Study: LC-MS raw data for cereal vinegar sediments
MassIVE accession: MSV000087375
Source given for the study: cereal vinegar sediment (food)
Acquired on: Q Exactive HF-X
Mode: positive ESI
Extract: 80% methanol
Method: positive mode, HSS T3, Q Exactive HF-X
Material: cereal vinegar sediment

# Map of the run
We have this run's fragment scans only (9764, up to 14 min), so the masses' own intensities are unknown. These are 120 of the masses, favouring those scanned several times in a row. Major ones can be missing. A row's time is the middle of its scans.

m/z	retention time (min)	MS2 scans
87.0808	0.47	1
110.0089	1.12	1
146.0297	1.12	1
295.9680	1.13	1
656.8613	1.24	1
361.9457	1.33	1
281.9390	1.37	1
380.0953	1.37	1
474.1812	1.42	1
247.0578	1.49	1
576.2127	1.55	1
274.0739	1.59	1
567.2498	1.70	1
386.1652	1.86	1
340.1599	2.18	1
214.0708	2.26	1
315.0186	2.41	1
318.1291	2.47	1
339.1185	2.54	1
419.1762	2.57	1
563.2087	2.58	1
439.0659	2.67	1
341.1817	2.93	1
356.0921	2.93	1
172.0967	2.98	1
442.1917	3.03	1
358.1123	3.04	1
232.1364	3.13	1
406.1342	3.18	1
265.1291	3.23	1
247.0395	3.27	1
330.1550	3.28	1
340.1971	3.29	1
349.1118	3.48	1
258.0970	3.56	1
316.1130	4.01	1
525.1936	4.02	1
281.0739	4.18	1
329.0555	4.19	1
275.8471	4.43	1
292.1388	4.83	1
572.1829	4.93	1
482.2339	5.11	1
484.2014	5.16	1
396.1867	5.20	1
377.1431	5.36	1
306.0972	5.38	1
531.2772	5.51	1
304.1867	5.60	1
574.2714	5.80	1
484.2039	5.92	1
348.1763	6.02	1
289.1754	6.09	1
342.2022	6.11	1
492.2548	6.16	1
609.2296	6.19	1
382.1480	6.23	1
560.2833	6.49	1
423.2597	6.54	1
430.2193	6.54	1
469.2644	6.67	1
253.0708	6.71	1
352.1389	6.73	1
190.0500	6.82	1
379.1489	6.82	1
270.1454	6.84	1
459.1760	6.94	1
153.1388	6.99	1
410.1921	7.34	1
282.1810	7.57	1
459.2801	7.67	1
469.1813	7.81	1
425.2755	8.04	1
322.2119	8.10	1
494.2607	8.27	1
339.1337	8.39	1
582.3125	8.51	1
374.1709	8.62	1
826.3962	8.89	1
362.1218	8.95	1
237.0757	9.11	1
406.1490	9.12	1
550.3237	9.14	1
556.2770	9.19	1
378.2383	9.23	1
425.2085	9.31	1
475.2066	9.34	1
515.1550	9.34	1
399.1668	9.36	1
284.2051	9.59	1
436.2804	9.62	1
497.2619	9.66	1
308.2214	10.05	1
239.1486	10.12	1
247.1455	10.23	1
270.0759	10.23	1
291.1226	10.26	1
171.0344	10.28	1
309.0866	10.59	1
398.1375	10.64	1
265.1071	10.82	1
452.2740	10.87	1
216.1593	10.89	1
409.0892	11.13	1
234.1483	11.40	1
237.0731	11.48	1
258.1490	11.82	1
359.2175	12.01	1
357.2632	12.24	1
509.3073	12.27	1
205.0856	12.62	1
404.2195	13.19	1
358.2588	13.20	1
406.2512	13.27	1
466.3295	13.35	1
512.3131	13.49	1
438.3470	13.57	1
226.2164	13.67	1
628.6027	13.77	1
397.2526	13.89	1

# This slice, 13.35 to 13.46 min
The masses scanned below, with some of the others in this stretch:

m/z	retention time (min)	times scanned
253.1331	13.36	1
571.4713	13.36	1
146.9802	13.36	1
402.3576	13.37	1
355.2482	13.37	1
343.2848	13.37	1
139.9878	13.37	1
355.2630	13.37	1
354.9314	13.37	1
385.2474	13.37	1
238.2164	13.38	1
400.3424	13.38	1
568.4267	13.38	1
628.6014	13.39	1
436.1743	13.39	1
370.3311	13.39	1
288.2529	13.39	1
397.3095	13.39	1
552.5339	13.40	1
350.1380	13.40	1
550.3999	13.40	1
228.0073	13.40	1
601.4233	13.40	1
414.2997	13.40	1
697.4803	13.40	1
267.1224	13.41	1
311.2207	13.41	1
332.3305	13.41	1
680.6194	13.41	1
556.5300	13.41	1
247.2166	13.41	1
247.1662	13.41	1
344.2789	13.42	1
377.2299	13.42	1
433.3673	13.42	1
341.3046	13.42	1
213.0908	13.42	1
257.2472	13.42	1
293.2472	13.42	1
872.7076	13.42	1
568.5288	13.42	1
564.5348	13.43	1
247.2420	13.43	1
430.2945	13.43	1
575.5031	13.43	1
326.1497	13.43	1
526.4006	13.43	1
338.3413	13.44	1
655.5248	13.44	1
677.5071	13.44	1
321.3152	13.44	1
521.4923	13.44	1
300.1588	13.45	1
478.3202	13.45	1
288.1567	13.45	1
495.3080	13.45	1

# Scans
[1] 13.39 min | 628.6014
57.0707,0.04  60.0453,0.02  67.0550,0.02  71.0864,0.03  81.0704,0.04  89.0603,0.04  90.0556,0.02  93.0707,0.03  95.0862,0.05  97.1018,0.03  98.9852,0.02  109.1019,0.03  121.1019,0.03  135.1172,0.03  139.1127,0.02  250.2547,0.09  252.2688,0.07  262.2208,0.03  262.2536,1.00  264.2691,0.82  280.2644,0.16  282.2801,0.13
[M+H-H2O]+ of Cer 42:3;O2, C42H79NO3 (rule-based lipid annotation).
Fragment ions:
- 57.0707: C4H9+
- 81.0704: C6H9+
- 95.0862: C7H11+
- 250.2547: C17H32N+
- 252.2688: C17H34N+
- 262.2536: C18H32N+
- 264.2691: C18H34N+
- 280.2644: C18H34NO+
- 282.2801: C18H36NO+

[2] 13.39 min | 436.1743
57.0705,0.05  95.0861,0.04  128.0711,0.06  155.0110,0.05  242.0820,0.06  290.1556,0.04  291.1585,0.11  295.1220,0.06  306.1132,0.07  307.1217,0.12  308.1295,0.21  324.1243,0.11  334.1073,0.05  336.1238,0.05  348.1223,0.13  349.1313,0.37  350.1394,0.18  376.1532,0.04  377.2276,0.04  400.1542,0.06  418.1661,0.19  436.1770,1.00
Tentative composition C25H26NO6+. Confidence 0.80.
Fragment ions:
- 57.0705: C4H9+
- 95.0861: C7H11+
- 128.0711: C6H10NO2+
- 242.0820: C14H12NO3+
- 290.1556: C20H20NO+
- 295.1220: C18H17NO3+•
- 306.1132: C19H16NO3+
- 307.1217: C19H17NO3+•
- 308.1295: C19H18NO3+
- 324.1243: C19H18NO4+
- 336.1238: C20H18NO4+
- 349.1313: C21H19NO4+•
- 350.1394: C21H20NO4+
- 418.1661: C25H24NO5+
- 436.1770: C25H26NO6+ precursor

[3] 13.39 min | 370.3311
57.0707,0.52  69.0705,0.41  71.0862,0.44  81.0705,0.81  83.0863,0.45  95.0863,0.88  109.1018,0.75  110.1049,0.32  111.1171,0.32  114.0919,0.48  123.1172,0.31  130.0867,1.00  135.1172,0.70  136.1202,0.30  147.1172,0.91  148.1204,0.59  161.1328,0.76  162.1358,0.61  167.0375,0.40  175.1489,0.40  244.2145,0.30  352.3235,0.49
Ion formula C22H44NO3+; adduct and structure open. Confidence 0.99.
Fragment ions:
- 57.0707: C4H9+
- 69.0705: C5H9+
- 71.0862: C5H11+
- 81.0705: C6H9+
- 83.0863: C6H11+
- 95.0863: C7H11+
- 109.1018: C8H13+
- 111.1171: C8H15+
- 114.0919: C6H12NO+
- 123.1172: C9H15+
- 130.0867: C6H12NO2+
- 135.1172: C10H15+
- 147.1172: C11H15+
- 161.1328: C12H17+
- 175.1489: C13H19+
- 352.3235: C22H42NO2+

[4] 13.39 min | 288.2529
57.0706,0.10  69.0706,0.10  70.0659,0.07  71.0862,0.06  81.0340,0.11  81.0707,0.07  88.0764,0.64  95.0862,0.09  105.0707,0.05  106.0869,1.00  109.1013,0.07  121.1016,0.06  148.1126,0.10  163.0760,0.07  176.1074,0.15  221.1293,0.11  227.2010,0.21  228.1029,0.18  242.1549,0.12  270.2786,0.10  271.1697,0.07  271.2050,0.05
C16H33NO3, [M+H]+: Lauryl diethanolamide or an isomer (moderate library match). C(CO)N(CCO)C(=O)CCCCCCCCCCC The spectrum does not place double bonds or branches.
Fragment ions:
- 57.0706: C4H9+
- 70.0659: C4H8N+
- 71.0862: C5H11+
- 81.0707: C6H9+
- 88.0764: C4H10NO+
- 95.0862: C7H11+
- 106.0869: C4H12NO2+
- 109.1013: C8H13+
- 227.2010: C14H27O2+

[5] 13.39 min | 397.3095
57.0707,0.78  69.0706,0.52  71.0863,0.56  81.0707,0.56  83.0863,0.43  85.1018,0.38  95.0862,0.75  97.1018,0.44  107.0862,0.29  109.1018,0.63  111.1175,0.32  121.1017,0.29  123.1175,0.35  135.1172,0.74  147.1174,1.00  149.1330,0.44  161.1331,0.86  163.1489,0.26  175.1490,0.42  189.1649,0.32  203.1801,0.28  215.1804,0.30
Ion formula C27H41O2+; adduct and structure open. Confidence 0.99.
Fragment ions:
- 57.0707: C4H9+
- 69.0706: C5H9+
- 71.0863: C5H11+
- 81.0707: C6H9+
- 83.0863: C6H11+
- 85.1018: C6H13+
- 95.0862: C7H11+
- 97.1018: C7H13+
- 107.0862: C8H11+
- 109.1018: C8H13+
- 111.1175: C8H15+
- 121.1017: C9H13+
- 123.1175: C9H15+
- 135.1172: C10H15+
- 147.1174: C11H15+
- 149.1330: C11H17+
- 161.1331: C12H17+
- 163.1489: C12H19+
- 175.1490: C13H19+
- 189.1649: C14H21+
- 203.1801: C15H23+
- 215.1804: C16H23+

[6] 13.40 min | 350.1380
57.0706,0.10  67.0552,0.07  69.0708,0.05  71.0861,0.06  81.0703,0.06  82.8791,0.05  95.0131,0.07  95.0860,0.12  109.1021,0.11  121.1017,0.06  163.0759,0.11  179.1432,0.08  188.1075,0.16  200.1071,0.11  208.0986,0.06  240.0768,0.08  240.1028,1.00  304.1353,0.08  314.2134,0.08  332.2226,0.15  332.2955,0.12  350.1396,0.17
Tentative composition C21H20NO4+. Confidence 0.63.
Fragment ions:
- 57.0706: C4H9+
- 67.0552: C5H7+
- 69.0708: C5H9+
- 71.0861: C5H11+
- 81.0703: C6H9+
- 95.0131: C5H3O2+
- 95.0860: C7H11+
- 109.1021: C8H13+
- 121.1017: C9H13+
- 163.0759: C10H11O2+
- 188.1075: C12H14NO+
- 200.1071: C13H14NO+
- 208.0986: C11H14NO3+
- 240.1028: C15H14NO2+
- 304.1353: C20H18NO2+
- 350.1396: C21H20NO4+ precursor

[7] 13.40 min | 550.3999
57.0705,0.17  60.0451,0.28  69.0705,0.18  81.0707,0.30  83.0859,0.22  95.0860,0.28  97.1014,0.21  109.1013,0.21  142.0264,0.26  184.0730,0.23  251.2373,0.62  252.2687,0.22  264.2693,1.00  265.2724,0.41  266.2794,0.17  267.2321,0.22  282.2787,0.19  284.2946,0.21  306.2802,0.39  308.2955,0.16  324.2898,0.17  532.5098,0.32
Small ions: 109.1013 C8H13+, 97.1014 C7H13+, 95.0860 C7H11+, 83.0859 C6H11+, 81.0707 C6H9+, 69.0705 C5H9+, 60.0451 C2H6NO+, 57.0705 C4H9+. Formula: undetermined. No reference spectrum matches.

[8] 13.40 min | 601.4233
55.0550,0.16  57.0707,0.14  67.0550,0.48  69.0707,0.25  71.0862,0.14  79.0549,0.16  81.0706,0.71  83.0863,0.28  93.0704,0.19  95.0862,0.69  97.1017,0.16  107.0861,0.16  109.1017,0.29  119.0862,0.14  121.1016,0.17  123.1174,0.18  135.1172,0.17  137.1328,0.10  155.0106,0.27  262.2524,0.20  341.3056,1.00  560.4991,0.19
Small ions: 137.1328 C10H17+, 135.1172 C10H15+, 123.1174 C9H15+, 121.1016 C9H13+, 119.0862 C9H11+, 109.1017 C8H13+, 107.0861 C8H11+, 97.1017 C7H13+, 95.0862 C7H11+, 93.0704 C7H9+, 83.0863 C6H11+, 81.0706 C6H9+, 79.0549 C6H7+, 71.0862 C5H11+, 69.0707 C5H9+, 67.0550 C5H7+, 55.0550 C4H7+. Ranked ion formulas (unconfirmed): C33H62O7P+ 0.33; C40H57O4+ 0.09. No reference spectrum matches.

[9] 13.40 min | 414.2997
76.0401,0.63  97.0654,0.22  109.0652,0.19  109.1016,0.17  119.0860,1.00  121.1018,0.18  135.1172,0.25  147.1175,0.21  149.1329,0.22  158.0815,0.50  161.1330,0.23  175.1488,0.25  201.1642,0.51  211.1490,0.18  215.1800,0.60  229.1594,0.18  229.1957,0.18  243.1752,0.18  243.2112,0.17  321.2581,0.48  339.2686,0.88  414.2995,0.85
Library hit: Glycoursodeoxycholic acid; C26H43NO5; [M+H-2H2O]+; C12C(O)CC3CC(O)CCC3(C)C1CCC1(C)C(C(C)CCC(=O)NCC(=O)O)CCC21.
Fragment ions:
- 76.0401: C2H6NO2+
- 109.1016: C8H13+
- 119.0860: C9H11+
- 121.1018: C9H13+
- 135.1172: C10H15+
- 147.1175: C11H15+
- 149.1329: C11H17+
- 158.0815: C7H12NO3+
- 161.1330: C12H17+
- 175.1488: C13H19+
- 201.1642: C15H21+
- 211.1490: C16H19+
- 215.1800: C16H23+
- 229.1594: C16H21O+
- 229.1957: C17H25+
- 243.2112: C18H27+
- 321.2581: C24H33+
- 339.2686: C24H35O+
- 414.2995: C26H40NO3+ precursor

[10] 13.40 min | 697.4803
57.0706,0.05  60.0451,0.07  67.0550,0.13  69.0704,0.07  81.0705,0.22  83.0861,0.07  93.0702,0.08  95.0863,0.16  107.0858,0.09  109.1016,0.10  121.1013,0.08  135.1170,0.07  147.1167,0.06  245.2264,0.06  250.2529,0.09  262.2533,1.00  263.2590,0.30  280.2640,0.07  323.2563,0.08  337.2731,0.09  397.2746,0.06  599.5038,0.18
Tentative composition C39H70O8P+. Another ion of the same compound would help confirm this. Some main peaks are unassigned, so the spectrum may be mixed.

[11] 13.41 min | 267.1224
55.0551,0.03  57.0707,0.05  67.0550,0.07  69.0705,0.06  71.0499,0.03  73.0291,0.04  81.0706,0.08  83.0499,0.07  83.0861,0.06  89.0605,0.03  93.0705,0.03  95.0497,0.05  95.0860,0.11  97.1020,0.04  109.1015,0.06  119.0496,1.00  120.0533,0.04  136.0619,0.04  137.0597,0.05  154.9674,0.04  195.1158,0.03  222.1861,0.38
Ion C14H19O5+, likely [M+H]+ of C14H18O5; structure open. Confidence 0.99.
Fragment ions:
- 57.0707: C4H9+
- 67.0550: C5H7+
- 69.0705: C5H9+
- 73.0291: C3H5O2+
- 81.0706: C6H9+
- 83.0499: C5H7O+
- 83.0861: C6H11+
- 95.0497: C6H7O+
- 95.0860: C7H11+
- 109.1015: C8H13+
- 119.0496: C8H7O+
- 137.0597: C8H9O2+

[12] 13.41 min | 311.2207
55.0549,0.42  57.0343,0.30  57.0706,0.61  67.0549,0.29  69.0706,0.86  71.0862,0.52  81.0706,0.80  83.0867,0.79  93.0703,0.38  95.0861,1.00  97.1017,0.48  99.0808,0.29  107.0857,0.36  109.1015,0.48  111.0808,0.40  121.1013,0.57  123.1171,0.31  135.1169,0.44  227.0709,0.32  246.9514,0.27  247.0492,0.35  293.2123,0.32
Losses from the precursor: H2O to 293.2123. Small ions: 135.1169 C10H15+, 123.1171 C9H15+, 121.1013 C9H13+, 111.0808 C7H11O+, 109.1015 C8H13+, 107.0857 C8H11+, 99.0808 C6H11O+, 97.1017 C7H13+, 95.0861 C7H11+, 93.0703 C7H9+, 81.0706 C6H9+, 71.0862 C5H11+, 69.0706 C5H9+, 67.0549 C5H7+, 57.0706 C4H9+, 57.0343 C3H5O+, 55.0549 C4H7+. Formula: undetermined. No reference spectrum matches.

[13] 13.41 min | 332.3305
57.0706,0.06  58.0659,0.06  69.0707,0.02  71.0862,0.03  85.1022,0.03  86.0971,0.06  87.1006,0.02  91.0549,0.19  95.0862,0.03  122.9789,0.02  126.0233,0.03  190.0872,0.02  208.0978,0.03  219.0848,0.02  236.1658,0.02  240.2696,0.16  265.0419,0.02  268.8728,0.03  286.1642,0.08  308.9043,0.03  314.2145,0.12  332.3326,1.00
[M]+ of C23H42N; probably Benzyl-dimethyl-tetradecylammonium, CCCCCCCCCCCCCC[N+](C)(C)Cc1ccccc1 or a near isomer. Confidence 0.89.
Candidates for C23H42N [M]+, with the chance of each:
- Benzyl-dimethyl-tetradecylammonium, CCCCCCCCCCCCCC[N+](C)(C)Cc1ccccc1: 0.10
- not listed: 0.90
Fragment ions:
- 57.0706: C4H9+
- 58.0659: C3H8N+
- 69.0707: C5H9+
- 71.0862: C5H11+
- 85.1022: C6H13+
- 86.0971: C5H12N+
- 91.0549: C7H7+
- 95.0862: C7H11+
- 240.2696: C16H34N+
- 332.3326: C23H42N+ precursor

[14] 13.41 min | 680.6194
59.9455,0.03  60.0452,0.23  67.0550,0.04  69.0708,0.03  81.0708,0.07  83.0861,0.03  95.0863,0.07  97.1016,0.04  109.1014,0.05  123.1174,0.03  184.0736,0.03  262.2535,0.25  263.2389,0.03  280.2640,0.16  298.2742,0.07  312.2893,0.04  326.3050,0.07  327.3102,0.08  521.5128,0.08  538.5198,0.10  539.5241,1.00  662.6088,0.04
Ion formula C42H82NO5+; adduct and structure open.

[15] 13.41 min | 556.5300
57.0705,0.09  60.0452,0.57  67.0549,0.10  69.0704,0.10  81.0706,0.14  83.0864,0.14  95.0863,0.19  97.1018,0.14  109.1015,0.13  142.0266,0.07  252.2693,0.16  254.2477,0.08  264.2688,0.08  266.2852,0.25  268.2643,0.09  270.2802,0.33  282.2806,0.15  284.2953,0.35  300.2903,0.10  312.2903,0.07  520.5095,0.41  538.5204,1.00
Ion C34H70NO4+, likely [M+H]+ of C34H69NO4; structure open. Confidence 0.94.
Fragment ions:
- 57.0705: C4H9+
- 60.0452: C2H6NO+
- 67.0549: C5H7+
- 69.0704: C5H9+
- 81.0706: C6H9+
- 83.0864: C6H11+
- 95.0863: C7H11+
- 97.1018: C7H13+
- 109.1015: C8H13+
- 252.2693: C17H34N+
- 264.2688: C18H34N+
- 266.2852: C18H36N+
- 268.2643: C17H34NO+
- 270.2802: C17H36NO+
- 282.2806: C18H36NO+
- 284.2953: C18H38NO+
- 300.2903: C18H38NO2+
- 312.2903: C19H38NO2+
- 520.5095: C34H66NO2+
- 538.5204: C34H68NO3+

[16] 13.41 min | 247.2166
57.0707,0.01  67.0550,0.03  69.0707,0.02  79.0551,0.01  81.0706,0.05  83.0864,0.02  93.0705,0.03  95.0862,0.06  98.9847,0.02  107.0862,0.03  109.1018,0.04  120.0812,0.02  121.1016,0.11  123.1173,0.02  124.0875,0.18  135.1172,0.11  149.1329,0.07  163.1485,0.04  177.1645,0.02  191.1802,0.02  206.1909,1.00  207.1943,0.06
Tentative composition C16H27N2+. Confidence 0.84.
Fragment ions:
- 81.0706: C6H9+
- 95.0862: C7H11+
- 121.1016: C9H13+
- 135.1172: C10H15+
- 149.1329: C11H17+
- 163.1485: C12H19+
- 206.1909: C14H24N+

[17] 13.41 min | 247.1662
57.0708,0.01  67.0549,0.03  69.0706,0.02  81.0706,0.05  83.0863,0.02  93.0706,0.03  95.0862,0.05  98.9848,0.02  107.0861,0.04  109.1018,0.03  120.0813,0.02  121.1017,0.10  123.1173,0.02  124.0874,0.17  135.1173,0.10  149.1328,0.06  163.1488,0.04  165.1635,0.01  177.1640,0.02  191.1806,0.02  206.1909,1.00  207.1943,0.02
Tentative composition C12H19N6+. The call may need more than this one scan. Some main peaks are unassigned, so the spectrum may be mixed.

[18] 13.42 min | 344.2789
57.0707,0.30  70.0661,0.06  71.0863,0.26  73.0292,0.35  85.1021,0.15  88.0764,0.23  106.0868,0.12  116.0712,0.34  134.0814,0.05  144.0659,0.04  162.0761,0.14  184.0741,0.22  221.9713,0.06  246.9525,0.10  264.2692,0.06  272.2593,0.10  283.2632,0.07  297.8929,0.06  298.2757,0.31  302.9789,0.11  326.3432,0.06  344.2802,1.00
Formula only (level 4): ion C19H38NO4+; adduct uncertain.
Fragment ions:
- 57.0707: C4H9+
- 70.0661: C4H8N+
- 71.0863: C5H11+
- 73.0292: C3H5O2+
- 85.1021: C6H13+
- 88.0764: C4H10NO+
- 106.0868: C4H12NO2+
- 116.0712: C5H10NO2+
- 134.0814: C5H12NO3+
- 144.0659: C6H10NO3+
- 162.0761: C6H12NO4+
- 264.2692: C18H34N+
- 272.2593: C16H34NO2+
- 298.2757: C18H36NO2+
- 344.2802: C19H38NO4+ precursor

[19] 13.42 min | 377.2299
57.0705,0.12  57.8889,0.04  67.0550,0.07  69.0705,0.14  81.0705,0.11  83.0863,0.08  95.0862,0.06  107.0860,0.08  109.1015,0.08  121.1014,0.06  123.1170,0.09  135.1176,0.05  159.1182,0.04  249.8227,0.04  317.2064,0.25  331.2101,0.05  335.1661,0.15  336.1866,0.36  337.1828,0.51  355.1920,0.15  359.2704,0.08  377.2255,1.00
Small ions: 135.1176 C10H15+, 123.1170 C9H15+, 121.1014 C9H13+, 109.1015 C8H13+, 107.0860 C8H11+, 95.0862 C7H11+, 83.0863 C6H11+, 81.0705 C6H9+, 69.0705 C5H9+, 67.0550 C5H7+, 57.0705 C4H9+. Formula: undetermined. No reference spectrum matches.

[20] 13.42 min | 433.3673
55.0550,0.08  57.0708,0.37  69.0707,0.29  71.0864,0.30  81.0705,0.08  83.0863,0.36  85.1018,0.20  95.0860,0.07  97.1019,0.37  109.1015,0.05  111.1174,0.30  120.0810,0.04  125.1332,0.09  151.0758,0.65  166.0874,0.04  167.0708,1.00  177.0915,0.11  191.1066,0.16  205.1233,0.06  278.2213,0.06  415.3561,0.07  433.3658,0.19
Tentative composition C28H49O3+. This scan alone may not settle the call. Confidence 0.76.
Fragment ions:
- 55.0550: C4H7+
- 57.0708: C4H9+
- 69.0707: C5H9+
- 71.0864: C5H11+
- 81.0705: C6H9+
- 83.0863: C6H11+
- 85.1018: C6H13+
- 95.0860: C7H11+
- 97.1019: C7H13+
- 109.1015: C8H13+
- 111.1174: C8H15+
- 125.1332: C9H17+
- 151.0758: C9H11O2+
- 167.0708: C9H11O3+
- 177.0915: C11H13O2+
- 191.1066: C12H15O2+
- 205.1233: C13H17O2+
- 433.3658: C28H49O3+ precursor

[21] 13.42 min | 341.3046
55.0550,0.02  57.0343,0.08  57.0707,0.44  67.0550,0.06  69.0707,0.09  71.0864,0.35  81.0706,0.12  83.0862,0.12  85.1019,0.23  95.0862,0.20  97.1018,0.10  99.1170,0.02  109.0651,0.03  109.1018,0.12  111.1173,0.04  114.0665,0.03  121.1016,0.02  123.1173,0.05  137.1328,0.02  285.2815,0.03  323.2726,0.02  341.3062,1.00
Ion formula C21H41O3+; adduct and structure open. Confidence 1.00.
Fragment ions:
- 55.0550: C4H7+
- 57.0343: C3H5O+
- 57.0707: C4H9+
- 67.0550: C5H7+
- 69.0707: C5H9+
- 71.0864: C5H11+
- 81.0706: C6H9+
- 83.0862: C6H11+
- 85.1019: C6H13+
- 95.0862: C7H11+
- 97.1018: C7H13+
- 99.1170: C7H15+
- 109.0651: C7H9O+
- 109.1018: C8H13+
- 111.1173: C8H15+
- 121.1016: C9H13+
- 123.1173: C9H15+
- 137.1328: C10H17+
- 341.3062: C21H41O3+ precursor

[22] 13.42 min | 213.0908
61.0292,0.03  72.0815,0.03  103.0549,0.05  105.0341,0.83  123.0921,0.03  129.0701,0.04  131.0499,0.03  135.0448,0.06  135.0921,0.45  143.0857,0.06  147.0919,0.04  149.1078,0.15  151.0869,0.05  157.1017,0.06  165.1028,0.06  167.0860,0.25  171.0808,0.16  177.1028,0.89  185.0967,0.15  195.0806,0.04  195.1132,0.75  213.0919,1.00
Tentative composition C14H13O2+.

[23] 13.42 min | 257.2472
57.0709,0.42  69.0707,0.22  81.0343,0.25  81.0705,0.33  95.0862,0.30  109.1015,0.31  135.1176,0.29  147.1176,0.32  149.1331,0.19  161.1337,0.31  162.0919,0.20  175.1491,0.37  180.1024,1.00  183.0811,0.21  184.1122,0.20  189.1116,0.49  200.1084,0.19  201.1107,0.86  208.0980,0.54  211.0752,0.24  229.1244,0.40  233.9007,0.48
Tentative composition C16H33O2+.

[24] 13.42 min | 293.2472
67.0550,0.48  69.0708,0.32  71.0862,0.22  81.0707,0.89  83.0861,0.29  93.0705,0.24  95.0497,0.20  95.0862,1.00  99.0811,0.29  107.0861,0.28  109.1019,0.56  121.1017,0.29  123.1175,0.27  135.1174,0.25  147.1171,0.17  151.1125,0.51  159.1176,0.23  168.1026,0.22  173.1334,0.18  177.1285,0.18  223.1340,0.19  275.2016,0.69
Tentatively the lipid FA 18:3 methyl ester (C19H32O2, [M+H]+). Confidence 0.56.
Fragment ions:
- 67.0550: C5H7+
- 69.0708: C5H9+
- 71.0862: C5H11+
- 81.0707: C6H9+
- 83.0861: C6H11+
- 93.0705: C7H9+
- 95.0497: C6H7O+
- 95.0862: C7H11+
- 99.0811: C6H11O+
- 107.0861: C8H11+
- 109.1019: C8H13+
- 121.1017: C9H13+
- 123.1175: C9H15+
- 135.1174: C10H15+
- 147.1171: C11H15+
- 151.1125: C10H15O+
- 159.1176: C12H15+
- 177.1285: C12H17O+

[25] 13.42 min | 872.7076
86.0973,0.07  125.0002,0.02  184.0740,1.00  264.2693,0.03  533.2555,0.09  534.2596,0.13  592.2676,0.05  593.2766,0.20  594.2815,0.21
[M+H]+ of PC 42:1, C50H98NO8P (rule-based lipid annotation).
Fragment ions:
- 86.0973: C5H12N+
- 184.0740: C5H15NO4P+

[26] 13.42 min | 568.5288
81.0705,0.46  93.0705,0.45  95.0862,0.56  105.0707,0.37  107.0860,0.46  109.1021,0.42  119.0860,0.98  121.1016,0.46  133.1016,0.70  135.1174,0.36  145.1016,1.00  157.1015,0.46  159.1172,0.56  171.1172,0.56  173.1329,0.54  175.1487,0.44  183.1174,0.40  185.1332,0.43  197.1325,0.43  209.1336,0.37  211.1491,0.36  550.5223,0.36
Precursor ion composition C35H70NO4+; no structure assigned.
Fragment ions:
- 81.0705: C6H9+
- 93.0705: C7H9+
- 95.0862: C7H11+
- 105.0707: C8H9+
- 107.0860: C8H11+
- 109.1021: C8H13+
- 119.0860: C9H11+
- 121.1016: C9H13+
- 133.1016: C10H13+
- 135.1174: C10H15+
- 145.1016: C11H13+
- 157.1015: C12H13+
- 159.1172: C12H15+
- 171.1172: C13H15+
- 173.1329: C13H17+
- 175.1487: C13H19+
- 183.1174: C14H15+
- 185.1332: C14H17+
- 197.1325: C15H17+
- 211.1491: C16H19+
- 550.5223: C35H68NO3+

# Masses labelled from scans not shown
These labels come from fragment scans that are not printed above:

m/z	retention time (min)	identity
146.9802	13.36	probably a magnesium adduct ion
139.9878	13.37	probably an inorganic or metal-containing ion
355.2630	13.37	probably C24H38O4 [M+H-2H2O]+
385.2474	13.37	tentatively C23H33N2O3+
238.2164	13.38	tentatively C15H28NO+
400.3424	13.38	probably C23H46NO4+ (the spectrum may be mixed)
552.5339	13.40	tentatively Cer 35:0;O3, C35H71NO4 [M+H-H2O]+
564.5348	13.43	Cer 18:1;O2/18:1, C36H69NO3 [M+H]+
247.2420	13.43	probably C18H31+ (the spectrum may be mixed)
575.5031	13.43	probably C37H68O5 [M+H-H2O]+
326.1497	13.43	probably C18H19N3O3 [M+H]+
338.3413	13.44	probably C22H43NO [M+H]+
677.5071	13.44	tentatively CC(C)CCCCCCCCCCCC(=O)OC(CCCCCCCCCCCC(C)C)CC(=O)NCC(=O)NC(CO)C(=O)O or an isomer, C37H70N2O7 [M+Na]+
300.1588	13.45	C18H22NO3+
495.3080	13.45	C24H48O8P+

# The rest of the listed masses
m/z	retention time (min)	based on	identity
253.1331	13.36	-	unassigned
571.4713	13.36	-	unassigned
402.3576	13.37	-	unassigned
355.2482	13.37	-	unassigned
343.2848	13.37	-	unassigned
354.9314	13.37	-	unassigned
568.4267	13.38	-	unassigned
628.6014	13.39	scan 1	Cer 42:3;O2, C42H79NO3 [M+H-H2O]+
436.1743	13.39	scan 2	tentatively C25H26NO6+
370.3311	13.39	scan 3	C22H44NO3+
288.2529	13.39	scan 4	tentatively Lauryl diethanolamide or an isomer, C16H33NO3 [M+H]+, usually a lab contaminant
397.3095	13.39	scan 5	C27H41O2+
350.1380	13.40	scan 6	tentatively C21H20NO4+
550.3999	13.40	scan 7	unassigned
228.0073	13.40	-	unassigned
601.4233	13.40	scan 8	unassigned
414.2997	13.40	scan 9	putatively Glycoursodeoxycholic acid, C26H43NO5 [M+H-2H2O]+
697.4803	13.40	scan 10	tentatively C39H70O8P+ (the spectrum may be mixed)
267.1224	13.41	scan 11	probably C14H18O5 [M+H]+
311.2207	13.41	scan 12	unassigned
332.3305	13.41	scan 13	likely Benzyl-dimethyl-tetradecylammonium or an isomer, C23H42N [M]+, usually a lab contaminant
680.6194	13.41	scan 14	probably C42H82NO5+
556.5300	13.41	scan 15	probably C34H69NO4 [M+H]+
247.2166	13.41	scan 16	tentatively C16H27N2+
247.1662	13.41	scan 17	tentatively C12H19N6+ (the spectrum may be mixed)
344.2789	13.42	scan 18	C19H38NO4+
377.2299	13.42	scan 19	unassigned
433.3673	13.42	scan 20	tentatively C28H49O3+
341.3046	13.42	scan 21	C21H41O3+
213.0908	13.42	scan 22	tentatively C14H13O2+
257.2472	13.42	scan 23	tentatively C16H33O2+
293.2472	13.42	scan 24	tentatively FA 18:3 methyl ester, C19H32O2 [M+H]+
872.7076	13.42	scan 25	PC 42:1, C50H98NO8P [M+H]+
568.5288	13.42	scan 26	C35H70NO4+
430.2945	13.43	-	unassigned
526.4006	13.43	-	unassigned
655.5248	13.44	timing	probably [M+H]+ of the molecule that gives 677.5071 (C37H70N2O7)
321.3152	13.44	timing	probably [M+H-NH3]+ of the molecule that gives 338.3413 (C22H43NO)
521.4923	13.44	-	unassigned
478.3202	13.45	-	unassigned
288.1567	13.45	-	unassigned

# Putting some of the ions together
- At 13.44 min, 2 masses probably come from one molecule, C22H43NO: 338.3413 [M+H]+ and 321.3152 [M+H-NH3]+.
- At 13.44 min, 2 masses probably come from one molecule, tentatively CC(C)CCCCCCCCCCCC(=O)OC(CCCCCCCCCCCC(C)C)CC(=O)NCC(=O)NC(CO)C(=O)O or an isomer (C37H70N2O7): 677.5071 [M+Na]+ and 655.5248 [M+H]+.